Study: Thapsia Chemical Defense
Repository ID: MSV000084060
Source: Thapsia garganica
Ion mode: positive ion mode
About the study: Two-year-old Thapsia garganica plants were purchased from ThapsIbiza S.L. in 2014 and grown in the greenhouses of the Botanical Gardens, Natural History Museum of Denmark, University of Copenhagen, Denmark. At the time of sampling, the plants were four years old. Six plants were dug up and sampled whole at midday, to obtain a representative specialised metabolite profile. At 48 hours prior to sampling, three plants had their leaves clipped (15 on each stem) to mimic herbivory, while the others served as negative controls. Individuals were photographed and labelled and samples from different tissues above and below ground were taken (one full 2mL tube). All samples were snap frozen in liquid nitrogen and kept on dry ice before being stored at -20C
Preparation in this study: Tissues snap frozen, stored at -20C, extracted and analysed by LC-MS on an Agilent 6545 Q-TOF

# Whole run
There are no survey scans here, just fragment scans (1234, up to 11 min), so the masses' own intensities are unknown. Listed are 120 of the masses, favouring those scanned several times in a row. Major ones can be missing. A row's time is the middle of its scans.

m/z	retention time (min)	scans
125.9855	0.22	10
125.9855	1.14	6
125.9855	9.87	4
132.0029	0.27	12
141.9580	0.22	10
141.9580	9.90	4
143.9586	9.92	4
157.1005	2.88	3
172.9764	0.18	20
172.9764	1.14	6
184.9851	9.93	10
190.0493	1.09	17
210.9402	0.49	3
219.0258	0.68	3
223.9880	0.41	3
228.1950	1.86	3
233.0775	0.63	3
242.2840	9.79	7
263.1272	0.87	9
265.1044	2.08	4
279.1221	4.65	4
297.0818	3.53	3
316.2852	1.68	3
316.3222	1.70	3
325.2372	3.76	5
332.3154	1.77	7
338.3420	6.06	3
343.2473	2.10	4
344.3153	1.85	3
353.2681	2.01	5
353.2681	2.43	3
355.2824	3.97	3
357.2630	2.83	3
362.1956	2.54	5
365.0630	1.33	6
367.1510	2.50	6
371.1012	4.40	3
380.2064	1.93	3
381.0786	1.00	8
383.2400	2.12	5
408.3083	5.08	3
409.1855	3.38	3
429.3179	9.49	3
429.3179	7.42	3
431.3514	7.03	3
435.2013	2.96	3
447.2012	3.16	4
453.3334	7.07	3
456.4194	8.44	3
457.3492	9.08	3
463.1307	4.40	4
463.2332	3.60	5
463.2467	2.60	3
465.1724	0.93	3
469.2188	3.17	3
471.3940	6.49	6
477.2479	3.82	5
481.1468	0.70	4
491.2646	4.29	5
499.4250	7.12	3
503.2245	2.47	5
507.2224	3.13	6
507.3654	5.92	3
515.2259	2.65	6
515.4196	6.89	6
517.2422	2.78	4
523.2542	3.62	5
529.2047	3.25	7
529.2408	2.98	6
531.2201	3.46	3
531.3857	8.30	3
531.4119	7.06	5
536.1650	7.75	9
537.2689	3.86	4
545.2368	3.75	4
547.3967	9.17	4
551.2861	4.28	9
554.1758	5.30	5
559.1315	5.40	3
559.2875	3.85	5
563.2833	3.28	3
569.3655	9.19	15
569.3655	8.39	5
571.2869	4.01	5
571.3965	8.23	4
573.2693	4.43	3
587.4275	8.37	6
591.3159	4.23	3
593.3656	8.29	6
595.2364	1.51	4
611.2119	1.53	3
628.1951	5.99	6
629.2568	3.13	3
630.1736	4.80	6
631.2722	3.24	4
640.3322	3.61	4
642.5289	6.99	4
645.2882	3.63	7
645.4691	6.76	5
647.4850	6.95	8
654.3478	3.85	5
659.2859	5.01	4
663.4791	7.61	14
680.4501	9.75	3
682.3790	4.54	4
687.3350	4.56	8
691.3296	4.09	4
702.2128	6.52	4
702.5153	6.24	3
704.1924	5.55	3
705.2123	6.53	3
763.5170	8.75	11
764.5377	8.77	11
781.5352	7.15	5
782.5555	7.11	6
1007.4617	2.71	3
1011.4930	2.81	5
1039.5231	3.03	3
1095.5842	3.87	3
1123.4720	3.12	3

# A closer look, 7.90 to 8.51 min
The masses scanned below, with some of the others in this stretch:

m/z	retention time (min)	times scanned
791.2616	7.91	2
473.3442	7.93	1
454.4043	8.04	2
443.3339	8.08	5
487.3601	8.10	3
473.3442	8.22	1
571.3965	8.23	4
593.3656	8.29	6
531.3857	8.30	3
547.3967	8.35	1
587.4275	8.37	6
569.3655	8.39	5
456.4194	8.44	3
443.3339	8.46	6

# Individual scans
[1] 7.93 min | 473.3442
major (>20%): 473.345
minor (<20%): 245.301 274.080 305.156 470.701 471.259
Likely Hexaethylene glycol monododecyl ether, CCCCCCCCCCCCOCCOCCOCCOCCOCCOCCO or a close isomer (C24H50O7, [M+Na]+).
Peak formulas, by exact mass:
  305.156 = C12H26NaO7+
  473.345 = C24H50NaO7+ precursor

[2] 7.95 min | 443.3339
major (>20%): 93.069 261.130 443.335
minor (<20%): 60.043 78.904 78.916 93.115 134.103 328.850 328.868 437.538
Ion formula probably C23H48NaO6+. A better scan would help confirm this.
Peak formulas, by exact mass:
  93.069 = C7H9+
  261.130 = C10H22NaO6+
  443.335 = C23H48NaO6+ precursor
Ranked candidates for C23H48O6 [M+Na]+:
  2-[2-[2-[2-(2-tridecoxyethoxy)ethoxy]ethoxy]ethoxy]ethanol, CCCCCCCCCCCCCOCCOCCOCCOCCOCCO 22%
  CCCCCCCCCC(CCC)OCCOCCOCCOCCOCCO 5%
  CC(C)CCCCCCCCCCOCCOCCOCCOCCOCCO 3%
  CCCCCCCCC(CCCC)OCCOCCOCCOCCOCCO 3%
  CCCCCCCC(CCCCC)OCCOCCOCCOCCOCCO 3%
  something else 64%

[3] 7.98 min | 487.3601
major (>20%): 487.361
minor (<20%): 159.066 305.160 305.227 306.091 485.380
Ion formula probably C25H52NaO7+. A better scan would help confirm this.

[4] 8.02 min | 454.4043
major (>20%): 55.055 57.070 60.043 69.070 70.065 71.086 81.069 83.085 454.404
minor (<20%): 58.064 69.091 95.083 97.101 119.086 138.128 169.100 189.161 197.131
Ion formula probably C31H52NO+.
Peak formulas, by exact mass:
  55.055 = C4H7+
  57.070 = C4H9+
  69.070 = C5H9+
  70.065 = C4H8N+
  71.086 = C5H11+
  81.069 = C6H9+
  83.085 = C6H11+
  97.101 = C7H13+
  119.086 = C9H11+
  138.128 = C9H16N+
  169.100 = C13H13+
  454.404 = C31H52NO+ precursor

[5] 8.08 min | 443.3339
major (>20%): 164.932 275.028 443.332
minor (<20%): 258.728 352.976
Ion formula probably C23H48NaO6+. A better scan would help confirm this. Much of the strong signal is not assigned to this ion.

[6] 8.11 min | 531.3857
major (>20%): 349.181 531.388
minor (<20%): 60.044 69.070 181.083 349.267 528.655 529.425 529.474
Ion formula probably C27H56NaO8+. This ion alone may not settle the call.
Peak formulas, by exact mass:
  69.070 = C5H9+
  349.181 = C14H30NaO8+
  531.388 = C27H56NaO8+ precursor

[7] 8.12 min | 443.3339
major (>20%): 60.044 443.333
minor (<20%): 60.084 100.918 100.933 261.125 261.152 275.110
Ion formula probably C23H48NaO6+. A better scan would help confirm this.

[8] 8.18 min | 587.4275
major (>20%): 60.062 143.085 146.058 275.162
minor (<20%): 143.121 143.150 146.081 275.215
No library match. Formula: undetermined. By mass alone: 146.081 C6H12NO3+, 143.085 C11H11+.

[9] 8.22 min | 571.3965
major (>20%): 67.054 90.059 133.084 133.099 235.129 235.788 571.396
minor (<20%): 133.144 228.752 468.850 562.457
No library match. Candidate ion formulas, none certain: C33H56NaO6+, score 0.09. By mass alone: 133.144 C5H17N4+, 67.054 C5H7+.

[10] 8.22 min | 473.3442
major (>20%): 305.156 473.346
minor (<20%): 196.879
Likely formula C24H50O7 ([M+Na]+, ion C24H50NaO7+). A better scan would help confirm this.
Peak formulas, by exact mass:
  305.156 = C12H26NaO7+
  473.346 = C24H50NaO7+ precursor
Ranked candidates for C24H50O7 [M+Na]+:
  Hexaethylene glycol monododecyl ether, CCCCCCCCCCCCOCCOCCOCCOCCOCCOCCO 34%
  CC(C)CC(C)CC(CC(C)C)OCCOCCOCCOCCOCCOCCO 3%
  something else 63%

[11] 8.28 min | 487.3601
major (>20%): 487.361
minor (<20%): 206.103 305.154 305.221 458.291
Ion formula probably C25H52NaO7+.
Peak formulas, by exact mass:
  305.154 = C12H26NaO7+
  487.361 = C25H52NaO7+ precursor
Ranked candidates for C25H52O7 [M+Na]+:
  CCCCCCCCCCCCCOCCOCCOCCOCCOCCOCCO 48%
  something else 52%

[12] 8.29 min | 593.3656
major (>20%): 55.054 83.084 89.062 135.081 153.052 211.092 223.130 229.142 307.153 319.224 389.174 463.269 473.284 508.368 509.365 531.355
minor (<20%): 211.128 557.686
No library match. Formula: undetermined. By mass alone: 83.084 C6H11+, 55.054 C4H7+.

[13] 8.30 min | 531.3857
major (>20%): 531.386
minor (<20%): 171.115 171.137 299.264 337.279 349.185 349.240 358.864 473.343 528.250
Likely formula C27H56O8 ([M+Na]+, ion C27H56NaO8+). This ion alone may not settle the call.
Peak formulas, by exact mass:
  171.137 = C10H19O2+
  349.185 = C14H30NaO8+
  531.386 = C27H56NaO8+ precursor

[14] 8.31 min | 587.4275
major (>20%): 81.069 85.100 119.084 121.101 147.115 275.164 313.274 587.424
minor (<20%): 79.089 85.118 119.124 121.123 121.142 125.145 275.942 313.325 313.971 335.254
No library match. Candidate ion formulas, none certain: C34H60NaO6+, score 0.10. By mass alone: 121.101 C9H13+, 85.100 C6H13+, 81.069 C6H9+.

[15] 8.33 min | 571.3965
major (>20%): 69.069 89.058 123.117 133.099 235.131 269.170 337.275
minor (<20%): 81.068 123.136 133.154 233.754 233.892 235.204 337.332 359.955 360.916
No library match. Formula: undetermined. By mass alone: 123.117 C9H15+, 69.069 C5H9+.

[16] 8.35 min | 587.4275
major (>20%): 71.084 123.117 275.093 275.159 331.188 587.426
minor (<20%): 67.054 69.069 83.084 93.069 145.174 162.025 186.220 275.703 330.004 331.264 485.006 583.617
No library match. Formula: undetermined. By mass alone: 123.117 C9H15+, 93.069 C7H9+, 83.084 C6H11+, 71.084 C5H11+, 69.069 C5H9+, 67.054 C5H7+.

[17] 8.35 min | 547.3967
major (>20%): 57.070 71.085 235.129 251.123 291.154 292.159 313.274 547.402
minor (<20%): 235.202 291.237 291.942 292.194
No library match. Formula: undetermined. By mass alone: 71.085 C5H11+, 57.070 C4H9+.

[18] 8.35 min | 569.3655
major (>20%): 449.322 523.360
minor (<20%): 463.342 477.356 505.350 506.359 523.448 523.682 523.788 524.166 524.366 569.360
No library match. Candidate ion formulas, none certain: C31H53O9+, score 0.26; C29H54NaO9+, score 0.21. Neutral losses: CH2O2 to 523.360, CH2O2 + H2O to 505.350.

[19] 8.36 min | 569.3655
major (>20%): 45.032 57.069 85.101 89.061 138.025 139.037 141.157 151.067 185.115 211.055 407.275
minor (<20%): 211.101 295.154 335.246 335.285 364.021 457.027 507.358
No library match. Formula: undetermined. By mass alone: 89.061 C4H9O2+, 85.101 C6H13+, 57.069 C4H9+.

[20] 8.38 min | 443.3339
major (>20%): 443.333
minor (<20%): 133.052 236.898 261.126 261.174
Ion formula probably C23H48NaO6+. A better scan would help confirm this.

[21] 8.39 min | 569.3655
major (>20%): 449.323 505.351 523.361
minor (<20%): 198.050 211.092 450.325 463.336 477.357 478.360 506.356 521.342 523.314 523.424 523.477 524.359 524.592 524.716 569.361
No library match. Formula: undetermined. Neutral losses: CH2O2 to 523.361, CH2O2 + H2O to 505.351.

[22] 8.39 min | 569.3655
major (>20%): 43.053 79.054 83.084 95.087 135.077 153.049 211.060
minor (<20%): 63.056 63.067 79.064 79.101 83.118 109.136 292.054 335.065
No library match. Formula: undetermined. By mass alone: 83.084 C6H11+, 79.054 C6H7+, 43.053 C3H7+.

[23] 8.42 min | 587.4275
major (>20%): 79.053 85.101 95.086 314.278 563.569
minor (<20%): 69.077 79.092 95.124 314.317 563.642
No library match. Formula: undetermined. By mass alone: 95.086 C7H11+, 85.101 C6H13+.

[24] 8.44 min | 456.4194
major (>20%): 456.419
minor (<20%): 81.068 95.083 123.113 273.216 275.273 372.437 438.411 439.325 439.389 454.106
Ion formula C31H54NO+; adduct and structure open.

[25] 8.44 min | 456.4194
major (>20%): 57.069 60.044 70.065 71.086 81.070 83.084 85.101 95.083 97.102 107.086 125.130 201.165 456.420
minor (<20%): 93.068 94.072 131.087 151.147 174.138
Likely formula C31H53NO ([M+H]+, ion C31H54NO+).
Peak formulas, by exact mass:
  57.069 = C4H9+
  60.044 = C2H6NO+
  70.065 = C4H8N+
  71.086 = C5H11+
  81.070 = C6H9+
  83.084 = C6H11+
  85.101 = C6H13+
  97.102 = C7H13+
  107.086 = C8H11+
  151.147 = C11H19+
  456.420 = C31H54NO+ precursor
Ranked candidates for C31H53NO [M+H]+:
  CCC(CCC(C)C1CCC2C3CC=C4CC(NC(C)=O)CCC4(C)C3CCC12C)C(C)C (in silico) 18%
  something else 82%

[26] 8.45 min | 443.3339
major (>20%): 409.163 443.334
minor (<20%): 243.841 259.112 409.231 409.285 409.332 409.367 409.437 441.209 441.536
Ion formula probably C23H48NaO6+. A better scan would help confirm this.

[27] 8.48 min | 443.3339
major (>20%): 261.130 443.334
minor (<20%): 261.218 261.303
Ion formula probably C23H48NaO6+.
Peak formulas, by exact mass:
  261.130 = C10H22NaO6+
  443.334 = C23H48NaO6+ precursor
Ranked candidates for C23H48O6 [M+Na]+:
  2-[2-[2-[2-(2-tridecoxyethoxy)ethoxy]ethoxy]ethoxy]ethanol, CCCCCCCCCCCCCOCCOCCOCCOCCOCCO 37%
  CC(C)CCCCCCCCCCOCCOCCOCCOCCOCCO 3%
  something else 60%

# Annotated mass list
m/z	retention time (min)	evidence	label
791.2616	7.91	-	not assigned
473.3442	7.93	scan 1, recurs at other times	likely Hexaethylene glycol monododecyl ether or an isomer, C24H50O7 [M+Na]+, usually a lab contaminant (perhaps background, or a peak's tail)
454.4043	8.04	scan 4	tentatively C31H52NO+
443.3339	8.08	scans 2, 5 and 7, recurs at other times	tentatively C23H48NaO6+ (perhaps background, or a peak's tail)
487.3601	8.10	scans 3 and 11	tentatively C25H52NaO7+
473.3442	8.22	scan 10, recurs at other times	probably C24H50O7 [M+Na]+ (perhaps background, or a peak's tail)
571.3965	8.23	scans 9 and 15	not assigned
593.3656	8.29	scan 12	not assigned
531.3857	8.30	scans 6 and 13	probably C27H56O8 [M+Na]+
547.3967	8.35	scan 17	not assigned
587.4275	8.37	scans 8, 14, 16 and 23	not assigned
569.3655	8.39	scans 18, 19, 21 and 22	not assigned
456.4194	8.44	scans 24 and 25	probably C31H53NO [M+H]+
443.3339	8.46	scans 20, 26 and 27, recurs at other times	tentatively C23H48NaO6+ (perhaps background, or a peak's tail)